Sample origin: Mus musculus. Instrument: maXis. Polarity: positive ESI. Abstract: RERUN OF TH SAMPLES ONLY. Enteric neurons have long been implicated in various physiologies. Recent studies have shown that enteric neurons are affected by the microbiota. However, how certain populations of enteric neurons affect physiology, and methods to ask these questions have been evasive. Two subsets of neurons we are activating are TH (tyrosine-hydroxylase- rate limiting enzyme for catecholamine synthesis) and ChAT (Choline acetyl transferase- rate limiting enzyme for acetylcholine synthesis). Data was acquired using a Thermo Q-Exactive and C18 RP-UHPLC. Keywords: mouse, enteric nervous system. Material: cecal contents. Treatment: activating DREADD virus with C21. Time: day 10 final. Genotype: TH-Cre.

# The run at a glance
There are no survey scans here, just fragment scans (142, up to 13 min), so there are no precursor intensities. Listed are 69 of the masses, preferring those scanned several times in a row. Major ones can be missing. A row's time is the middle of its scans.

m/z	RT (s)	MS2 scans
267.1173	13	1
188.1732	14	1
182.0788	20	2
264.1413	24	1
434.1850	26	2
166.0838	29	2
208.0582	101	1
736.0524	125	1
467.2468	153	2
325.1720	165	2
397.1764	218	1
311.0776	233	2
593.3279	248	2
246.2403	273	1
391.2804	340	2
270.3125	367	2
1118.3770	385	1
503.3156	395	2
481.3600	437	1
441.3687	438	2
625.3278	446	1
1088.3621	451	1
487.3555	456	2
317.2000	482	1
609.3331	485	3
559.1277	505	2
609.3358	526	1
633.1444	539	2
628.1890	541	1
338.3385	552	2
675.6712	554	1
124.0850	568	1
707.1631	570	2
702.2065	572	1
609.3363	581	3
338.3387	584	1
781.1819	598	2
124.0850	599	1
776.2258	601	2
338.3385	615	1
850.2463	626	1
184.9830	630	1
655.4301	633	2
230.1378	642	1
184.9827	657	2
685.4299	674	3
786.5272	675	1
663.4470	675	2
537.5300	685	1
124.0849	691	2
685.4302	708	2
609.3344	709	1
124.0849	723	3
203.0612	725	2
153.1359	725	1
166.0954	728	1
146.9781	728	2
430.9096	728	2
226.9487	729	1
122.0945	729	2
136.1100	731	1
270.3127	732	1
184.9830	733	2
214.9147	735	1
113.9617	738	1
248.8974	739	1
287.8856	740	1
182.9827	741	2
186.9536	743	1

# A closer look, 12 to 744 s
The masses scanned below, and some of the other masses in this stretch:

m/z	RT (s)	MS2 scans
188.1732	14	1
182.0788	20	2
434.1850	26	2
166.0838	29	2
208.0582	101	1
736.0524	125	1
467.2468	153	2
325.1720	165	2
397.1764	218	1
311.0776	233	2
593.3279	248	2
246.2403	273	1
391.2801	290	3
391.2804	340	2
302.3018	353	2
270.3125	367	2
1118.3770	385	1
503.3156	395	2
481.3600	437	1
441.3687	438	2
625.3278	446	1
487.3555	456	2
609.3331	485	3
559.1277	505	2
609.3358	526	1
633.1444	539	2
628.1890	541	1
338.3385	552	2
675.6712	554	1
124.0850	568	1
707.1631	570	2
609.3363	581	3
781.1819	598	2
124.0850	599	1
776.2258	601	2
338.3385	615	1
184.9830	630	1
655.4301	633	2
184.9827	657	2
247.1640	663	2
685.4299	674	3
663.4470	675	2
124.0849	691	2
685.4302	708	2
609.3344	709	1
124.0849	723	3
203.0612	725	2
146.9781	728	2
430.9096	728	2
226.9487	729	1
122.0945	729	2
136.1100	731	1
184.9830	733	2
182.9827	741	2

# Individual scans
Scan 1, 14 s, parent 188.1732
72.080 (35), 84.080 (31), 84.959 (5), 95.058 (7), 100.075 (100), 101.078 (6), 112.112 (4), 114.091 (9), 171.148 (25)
Likely N1-Acetylspermidine, CC(=O)NCCCNCCCCN (C9H21N3O, [M+H]+). Estimated probability 0.87. Class: Carboximidic acids and derivatives.
Peak assignments: m/z 171.148 C9H19N2O+ (NH3 lost); m/z 114.091 C6H12NO+ (C3H10N2 lost); m/z 112.112 C7H14N+ (C2H8N2O lost); m/z 100.075 C5H10NO+ (*CCCNC(C)=O); m/z 84.080 C5H10N+; m/z 72.080 C4H10N+ (*CCCCN)
Possible structures for C9H21N3O [M+H]+ (probability): N1-Acetylspermidine, CC(=O)NCCCNCCCCN: 87%; other: 13%

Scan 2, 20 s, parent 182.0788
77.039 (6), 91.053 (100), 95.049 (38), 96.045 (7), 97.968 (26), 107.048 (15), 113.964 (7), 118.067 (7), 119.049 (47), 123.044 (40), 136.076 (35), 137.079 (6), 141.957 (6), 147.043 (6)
Likely Tyrosine, NC(Cc1ccc(O)cc1)C(=O)O (C9H11NO3, [M+H]+). Estimated probability 0.89. Class: Carboxylic acids and derivatives.
Peak assignments: m/z 147.043 C9H7O2+ (H2O + NH3 lost); m/z 136.076 C8H10NO+ tyrosine immonium; m/z 123.044 C7H7O2+ (C2H5NO lost); m/z 119.049 C8H7O+ (CH5NO2 lost); m/z 107.048 C7H7O+ hydroxybenzyl; m/z 96.045 C5H6NO+ (C4H6O2 lost); m/z 95.049 C6H7O+ (*c1ccc(O)cc1); m/z 91.053 C7H7+ benzyl/tropylium; m/z 77.039 C6H5+ phenyl
Possible structures for C9H11NO3 [M+H]+ (probability): Tyrosine, NC(Cc1ccc(O)cc1)C(=O)O: 89%; other: 11%

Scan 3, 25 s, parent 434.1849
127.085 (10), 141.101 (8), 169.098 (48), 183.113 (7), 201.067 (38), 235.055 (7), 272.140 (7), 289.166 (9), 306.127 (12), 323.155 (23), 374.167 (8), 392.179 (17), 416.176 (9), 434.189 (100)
Likely formula C17H31N5O4S2 ([M+H]+, ion C17H32N5O4S2+). A better scan would help confirm this. Estimated probability 0.77.
Peak assignments: m/z 434.189 C17H32N5O4S2+ (precursor); m/z 416.176 C17H30N5O3S2+ (H2O lost); m/z 392.179 C15H30N5O3S2+ (C2H2O lost); m/z 374.167 C15H28N5O2S2+ (C2H4O2 lost); m/z 183.113 C9H15N2O2+; m/z 169.098 C8H13N2O2+; m/z 141.101 C7H13N2O+

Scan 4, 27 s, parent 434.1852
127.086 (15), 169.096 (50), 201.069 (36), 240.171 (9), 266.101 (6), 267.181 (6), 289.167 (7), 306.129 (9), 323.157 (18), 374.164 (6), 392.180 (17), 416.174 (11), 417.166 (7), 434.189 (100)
Tentative composition C17H32N5O4S2+. A better scan would help confirm this. Estimated probability 0.72.
Peak assignments: m/z 434.189 C17H32N5O4S2+ (precursor); m/z 416.174 C17H30N5O3S2+ (H2O lost); m/z 392.180 C15H30N5O3S2+ (C2H2O lost); m/z 374.164 C15H28N5O2S2+ (C2H4O2 lost); m/z 323.157 C12H27N4O2S2+; m/z 306.129 C12H24N3O2S2+; m/z 266.101 C14H20NS2+; m/z 240.171 C12H22N3O2+; m/z 169.096 C8H13N2O2+; m/z 127.086 C6H11N2O+

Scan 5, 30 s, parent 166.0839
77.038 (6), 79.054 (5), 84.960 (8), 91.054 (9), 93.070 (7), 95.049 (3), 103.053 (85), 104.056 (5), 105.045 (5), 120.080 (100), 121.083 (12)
Likely formula C9H11NO2 ([M+H]+, ion C9H12NO2+). Estimated probability 0.88.
Peak assignments: m/z 120.080 C8H10N+ (CH2O2 lost); m/z 103.053 C8H7+ (CH5NO2 lost); m/z 93.070 C7H9+ (C2H3NO2 lost); m/z 91.054 C7H7+ (C2H5NO2 lost); m/z 79.054 C6H7+ (C3H5NO2 lost); m/z 77.038 C6H5+ (C3H7NO2 lost)
Possible structures for C9H11NO2 [M+H]+ (probability): Phenylalanine, NC(Cc1ccccc1)C(=O)O: 30%; other: 70%

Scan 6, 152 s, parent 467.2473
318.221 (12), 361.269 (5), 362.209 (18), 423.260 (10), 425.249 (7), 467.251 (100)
Likely formula C22H34N4O7 ([M+H]+, ion C22H35N4O7+). Estimated probability 0.76. Class: Carboxylic acids and derivatives. A better scan would help confirm this.
Peak assignments: m/z 467.251 C22H35N4O7+ (precursor); m/z 423.260 C21H35N4O5+ (CO2 lost); m/z 362.209 C19H28N3O4+
Possible structures for C22H34N4O7 [M+H]+ (probability): CC(=O)NC(CCCCN=c1ccn(CCCCC(NC(C)=O)C(=O)O)c(C)c1O)C(=O)O: 11%; other: 89%

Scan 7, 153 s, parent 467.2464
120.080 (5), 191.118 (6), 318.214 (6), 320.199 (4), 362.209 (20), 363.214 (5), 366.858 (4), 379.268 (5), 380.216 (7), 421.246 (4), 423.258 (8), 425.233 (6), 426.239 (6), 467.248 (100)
Likely formula C22H34N4O7 ([M+H]+, ion C22H35N4O7+). Estimated probability 0.76. Class: Carboxylic acids and derivatives. A better scan would help confirm this.
Peak assignments: m/z 467.248 C22H35N4O7+ (precursor); m/z 425.233 C20H33N4O6+ (C2H2O lost); m/z 423.258 C21H35N4O5+ (CO2 lost); m/z 421.246 C21H33N4O5+ (CH2O2 lost); m/z 380.216 C19H30N3O5+ (C3H5NO2 lost); m/z 379.268 C20H35N4O3+ (C2O4 lost); m/z 362.209 C19H28N3O4+; m/z 191.118 C11H15N2O+; m/z 120.080 C8H10N+
Possible structures for C22H34N4O7 [M+H]+ (probability): CC(=O)NC(CCCCN=c1ccn(CCCCC(NC(C)=O)C(=O)O)c(C)c1O)C(=O)O: 11%; other: 89%

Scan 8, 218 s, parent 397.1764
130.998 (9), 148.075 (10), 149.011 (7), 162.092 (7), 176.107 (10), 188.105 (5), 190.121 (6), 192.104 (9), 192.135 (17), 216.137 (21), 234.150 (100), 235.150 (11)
Tentative composition C19H29N2O5S+. Estimated probability 0.77. Class: Carboxylic acids and derivatives. A better scan would help confirm this.
Peak assignments: m/z 216.137 C14H18NO+; m/z 192.104 C8H18NO2S+; m/z 190.121 C12H16NO+; m/z 188.105 C12H14NO+; m/z 176.107 C11H14NO+; m/z 148.075 C9H10NO+; m/z 130.998 C4H3O5+

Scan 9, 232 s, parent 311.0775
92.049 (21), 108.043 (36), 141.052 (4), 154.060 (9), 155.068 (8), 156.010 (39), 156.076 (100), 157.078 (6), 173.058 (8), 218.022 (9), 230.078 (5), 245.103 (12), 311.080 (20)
Tentative composition C12H15N4O4S+. A better scan would help confirm this. Estimated probability 0.63.
Peak assignments: m/z 311.080 C12H15N4O4S+ (precursor); m/z 245.103 C12H13N4O2+ (H2O2S lost); m/z 218.022 C6H8N3O4S+ (C6H7N lost); m/z 156.076 C6H10N3O2+; m/z 156.010 C6H6NO2S+; m/z 154.060 C6H8N3O2+; m/z 108.043 C6H6NO+; m/z 92.049 C6H6N+

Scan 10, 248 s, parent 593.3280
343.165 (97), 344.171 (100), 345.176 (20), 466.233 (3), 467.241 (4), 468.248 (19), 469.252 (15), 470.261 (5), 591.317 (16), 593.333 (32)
Likely formula C33H44N4O6 ([M+H]+, ion C33H45N4O6+). Estimated probability 0.88. Class: Tetrapyrroles and derivatives.
Peak assignments: m/z 593.333 C33H45N4O6+ (precursor); m/z 470.261 C26H36N3O5+; m/z 469.252 C28H37O6+; m/z 467.241 C28H35O6+
Possible structures for C33H44N4O6 [M+H]+ (probability): CCC1=C(C)C(=O)NC1CC1=NC(=Cc2[nH]c(CC3NC(=O)C(CC)C3C)c(C)c2CCC(=O)O)C(CCC(=O)O)=C1C (in silico): 12%; CCC=C(C)C(Cc1[nH]c(C=C2N=C(CC3NC(=O)C(C)=C3CC)C(C)=C2CCC(=O)O)c(CCC(=O)O)c1C)NC=O: 4%; other: 84%

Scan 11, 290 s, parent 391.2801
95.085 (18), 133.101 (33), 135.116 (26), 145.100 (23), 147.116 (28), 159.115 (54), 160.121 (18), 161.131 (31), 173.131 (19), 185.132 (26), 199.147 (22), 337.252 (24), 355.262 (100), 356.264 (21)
Likely formula C24H38O4 ([M+H]+, ion C24H39O4+). Estimated probability 0.80. Class: Steroids and steroid derivatives.
Peak assignments: m/z 355.262 C24H35O2+ (2 H2O lost); m/z 337.252 C24H33O+ (3 H2O lost); m/z 199.147 C15H19+; m/z 185.132 C14H17+; m/z 173.131 C13H17+; m/z 161.131 C12H17+; m/z 159.115 C12H15+; m/z 147.116 C11H15+; m/z 145.100 C11H13+; m/z 135.116 C10H15+; m/z 133.101 C10H13+; m/z 95.085 C7H11+
Possible structures (probability): CC(CCC(=O)O)C1CCC2C3CC(=O)C4CC(O)CCC4(C)C3CCC12C as [M+H]+: 16%; 3beta,7beta-Dihydroxychol-5-en-24-oic Acid, CC(CCC(=O)O)C1CCC2C3C(O)C=C4CC(O)CCC4(C)C3CCC12C as [M+H]+: 6%; Muricholic acid, CC(CCC(=O)O)C1CCC2C3C(O)C(O)C4CC(O)CCC4(C)C3CCC12C as [M+H-H2O]+: 4%; 12alpha-hydroxy-3-oxo-5beta-cholan-24-oate, CC(CCC(=O)O)C1CCC2C3CCC4CC(=O)CCC4(C)C3CC(O)C12C as [M+H]+: 4%; other: 70%

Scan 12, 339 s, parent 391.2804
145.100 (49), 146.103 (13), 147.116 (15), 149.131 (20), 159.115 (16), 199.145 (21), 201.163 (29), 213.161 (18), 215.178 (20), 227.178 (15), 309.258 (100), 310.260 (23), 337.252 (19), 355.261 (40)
Likely formula C24H38O4 ([M+H]+, ion C24H39O4+). Estimated probability 0.84. Class: Steroids and steroid derivatives. A better scan would help confirm this.
Peak assignments: m/z 355.261 C24H35O2+ (2 H2O lost); m/z 337.252 C24H33O+ (3 H2O lost); m/z 309.258 C23H33+; m/z 227.178 C17H23+; m/z 215.178 C16H23+; m/z 213.161 C16H21+; m/z 201.163 C15H21+; m/z 199.145 C15H19+; m/z 159.115 C12H15+; m/z 149.131 C11H17+; m/z 147.116 C11H15+; m/z 145.100 C11H13+

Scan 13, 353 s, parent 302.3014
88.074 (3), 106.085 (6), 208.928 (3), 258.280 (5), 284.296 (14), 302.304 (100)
Tentative composition C18H40NO2+. Estimated probability 0.63.
Peak assignments: m/z 302.304 C18H40NO2+ (precursor); m/z 284.296 C18H38NO+ (H2O lost); m/z 258.280 C16H36NO+ (C2H4O lost); m/z 106.085 C4H12NO2+; m/z 88.074 C4H10NO+

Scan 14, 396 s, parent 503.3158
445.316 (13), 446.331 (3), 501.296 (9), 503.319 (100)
Likely formula C24H48O9 ([M+Na]+, ion C24H48NaO9+). A better scan would help confirm this. Estimated probability 0.71.
Possible structures for C24H48O9 [M+Na]+ (probability): CCCCCCCCCCOCCOCCOCCOCCOCCOCCOCC(=O)O: 29%; other: 71%

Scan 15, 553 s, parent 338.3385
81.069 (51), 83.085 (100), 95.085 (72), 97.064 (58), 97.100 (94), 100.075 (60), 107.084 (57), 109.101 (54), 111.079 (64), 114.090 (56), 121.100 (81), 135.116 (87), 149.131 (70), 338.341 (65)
Tentative composition C22H44NO+. Estimated probability 0.80.
Peak assignments: m/z 338.341 C22H44NO+ (precursor); m/z 149.131 C11H17+; m/z 135.116 C10H15+; m/z 121.100 C9H13+; m/z 114.090 C6H12NO+; m/z 111.079 C7H11O+; m/z 109.101 C8H13+; m/z 107.084 C8H11+; m/z 100.075 C5H10NO+; m/z 97.100 C7H13+; m/z 97.064 C6H9O+; m/z 95.085 C7H11+; m/z 83.085 C6H11+; m/z 81.069 C6H9+

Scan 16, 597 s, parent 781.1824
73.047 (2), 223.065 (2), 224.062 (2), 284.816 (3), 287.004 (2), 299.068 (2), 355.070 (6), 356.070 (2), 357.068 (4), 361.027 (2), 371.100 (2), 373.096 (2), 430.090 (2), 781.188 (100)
Likely siloxane background ion. A better scan would help confirm this. Estimated probability 0.93.

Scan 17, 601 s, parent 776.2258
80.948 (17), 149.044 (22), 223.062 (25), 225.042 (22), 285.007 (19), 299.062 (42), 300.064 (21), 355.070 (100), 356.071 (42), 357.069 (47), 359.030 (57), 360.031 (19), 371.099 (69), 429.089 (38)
Likely siloxane background ion. A better scan would help confirm this. Estimated probability 0.92.

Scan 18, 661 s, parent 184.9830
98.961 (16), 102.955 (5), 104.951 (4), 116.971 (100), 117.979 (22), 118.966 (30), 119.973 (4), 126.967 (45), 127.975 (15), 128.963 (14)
Likely inorganic or metal-containing ion. Estimated probability 0.80.

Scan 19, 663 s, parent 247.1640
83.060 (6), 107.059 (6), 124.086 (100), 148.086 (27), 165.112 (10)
Tentative composition C12H19N6+. Estimated probability 0.74.
Peak assignments: m/z 165.112 C8H13N4+ (C4H6N2 lost); m/z 148.086 C8H10N3+ (C4H9N3 lost); m/z 124.086 C6H10N3+; m/z 107.059 C6H7N2+; m/z 83.060 C4H7N2+

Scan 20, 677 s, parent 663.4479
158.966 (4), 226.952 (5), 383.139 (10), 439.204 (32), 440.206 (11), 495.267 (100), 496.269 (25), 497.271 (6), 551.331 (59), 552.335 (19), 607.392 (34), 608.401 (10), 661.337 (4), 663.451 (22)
Likely Tris(2,4-di-tert-butylphenyl)phosphate, CC(C)(C)c1ccc(OP(=O)(Oc2ccc(C(C)(C)C)cc2C(C)(C)C)Oc2ccc(C(C)(C)C)cc2C(C)(C)C)c(C(C)(C)C)c1 (C42H63O4P, [M+H]+). Estimated probability 0.84. Class: Organic phosphoric acids and derivatives.
Peak assignments: m/z 663.451 C42H64O4P+ (precursor); m/z 607.392 C38H56O4P+ (C4H8 lost); m/z 551.331 C34H48O4P+; m/z 495.267 C30H40O4P+; m/z 439.204 C26H32O4P+; m/z 383.139 C22H24O4P+
Possible structures for C42H63O4P [M+H]+ (probability): Tris(2,4-di-tert-butylphenyl)phosphate, CC(C)(C)c1ccc(OP(=O)(Oc2ccc(C(C)(C)C)cc2C(C)(C)C)Oc2ccc(C(C)(C)C)cc2C(C)(C)C)c(C(C)(C)C)c1: 84%; other: 16%

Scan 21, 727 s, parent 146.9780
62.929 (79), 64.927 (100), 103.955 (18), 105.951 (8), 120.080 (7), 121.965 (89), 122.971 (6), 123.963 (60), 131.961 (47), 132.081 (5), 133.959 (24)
Likely inorganic or metal-containing ion. Estimated probability 0.80.

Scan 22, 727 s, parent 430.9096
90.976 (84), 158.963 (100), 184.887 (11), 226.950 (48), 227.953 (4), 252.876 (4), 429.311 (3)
Likely inorganic or metal-containing ion. Estimated probability 0.80.

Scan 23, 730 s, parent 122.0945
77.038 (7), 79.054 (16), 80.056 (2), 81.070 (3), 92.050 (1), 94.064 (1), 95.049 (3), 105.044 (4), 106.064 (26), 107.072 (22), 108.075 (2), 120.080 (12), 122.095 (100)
Likely formula C8H11N ([M+H]+, ion C8H12N+). Estimated probability 0.89.
Peak assignments: m/z 122.095 C8H12N+ (precursor); m/z 106.064 C7H8N+ (CH4 lost); m/z 94.064 C6H8N+ (C2H4 lost); m/z 92.050 C6H6N+ (C2H6 lost); m/z 81.070 C6H9+ (C2H3N lost); m/z 79.054 C6H7+ (C2H5N lost); m/z 77.038 C6H5+ (C2H7N lost)
Possible structures for C8H11N [M+H]+ (probability): 2,4,6-Trimethylpyridine, Cc1cc(C)nc(C)c1: 21%; 3,5-Xylidine, Cc1cc(C)cc(N)c1: 4%; 2,3-Xylidine, Cc1cccc(N)c1C: 3%; 2,4-Dimethylaniline, Cc1ccc(N)c(C)c1: 3%; other: 69%

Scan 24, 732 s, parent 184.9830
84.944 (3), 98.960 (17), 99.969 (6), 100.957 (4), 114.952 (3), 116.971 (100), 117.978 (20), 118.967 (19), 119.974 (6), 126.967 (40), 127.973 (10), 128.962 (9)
Likely inorganic or metal-containing ion. Estimated probability 0.80.

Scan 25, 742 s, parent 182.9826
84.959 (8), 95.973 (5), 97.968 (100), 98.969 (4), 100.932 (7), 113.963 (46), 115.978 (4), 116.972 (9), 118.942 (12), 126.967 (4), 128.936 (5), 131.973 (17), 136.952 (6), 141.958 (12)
Likely inorganic or metal-containing ion. Estimated probability 0.80.

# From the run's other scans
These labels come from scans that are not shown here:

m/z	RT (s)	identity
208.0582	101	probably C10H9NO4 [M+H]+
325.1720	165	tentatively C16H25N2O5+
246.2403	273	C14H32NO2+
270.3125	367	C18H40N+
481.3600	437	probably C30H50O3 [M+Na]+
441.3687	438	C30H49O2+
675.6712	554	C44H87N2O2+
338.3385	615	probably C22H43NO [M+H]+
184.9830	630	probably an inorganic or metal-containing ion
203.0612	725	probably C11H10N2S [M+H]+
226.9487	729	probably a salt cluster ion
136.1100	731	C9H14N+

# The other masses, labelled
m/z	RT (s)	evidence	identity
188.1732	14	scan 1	likely N1-Acetylspermidine, C9H21N3O [M+H]+
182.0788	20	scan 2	likely Tyrosine, C9H11NO3 [M+H]+
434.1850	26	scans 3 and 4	probably C17H31N5O4S2 [M+H]+
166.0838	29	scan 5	probably C9H11NO2 [M+H]+
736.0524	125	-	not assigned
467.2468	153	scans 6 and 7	probably C22H34N4O7 [M+H]+
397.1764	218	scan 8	tentatively C19H29N2O5S+
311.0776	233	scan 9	tentatively C12H15N4O4S+
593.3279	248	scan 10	probably C33H44N4O6 [M+H]+
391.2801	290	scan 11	probably C24H38O4 [M+H]+
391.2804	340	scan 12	probably C24H38O4 [M+H]+
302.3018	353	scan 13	tentatively C18H40NO2+
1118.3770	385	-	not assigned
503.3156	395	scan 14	probably C24H48O9 [M+Na]+
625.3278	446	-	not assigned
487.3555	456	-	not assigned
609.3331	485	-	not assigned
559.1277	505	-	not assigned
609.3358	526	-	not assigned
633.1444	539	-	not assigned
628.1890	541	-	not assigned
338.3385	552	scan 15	tentatively C22H44NO+
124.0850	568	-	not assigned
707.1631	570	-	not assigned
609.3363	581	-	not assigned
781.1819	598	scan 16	probably a siloxane background ion
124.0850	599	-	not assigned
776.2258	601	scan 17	probably a siloxane background ion
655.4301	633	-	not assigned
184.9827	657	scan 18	probably an inorganic or metal-containing ion
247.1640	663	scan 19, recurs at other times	tentatively C12H19N6+ (perhaps background, or a peak's tail)
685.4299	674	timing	probably [M+Na]+ of the molecule that gives 663.4470 (likely Tris(2,4-di-tert-butylphenyl)phosphate), usually a lab contaminant
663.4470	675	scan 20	likely Tris(2,4-di-tert-butylphenyl)phosphate, C42H63O4P [M+H]+, usually a lab contaminant
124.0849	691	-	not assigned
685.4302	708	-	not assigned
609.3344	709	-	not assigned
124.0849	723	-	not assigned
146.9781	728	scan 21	probably an inorganic or metal-containing ion
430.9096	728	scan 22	probably an inorganic or metal-containing ion
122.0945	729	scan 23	probably C8H11N [M+H]+
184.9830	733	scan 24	probably an inorganic or metal-containing ion
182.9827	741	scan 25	probably an inorganic or metal-containing ion

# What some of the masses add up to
- At 675 s, 2 masses probably come from one molecule, likely Tris(2,4-di-tert-butylphenyl)phosphate (C42H63O4P), usually a lab contaminant: 663.4470 [M+H]+ and 685.4299 [M+Na]+.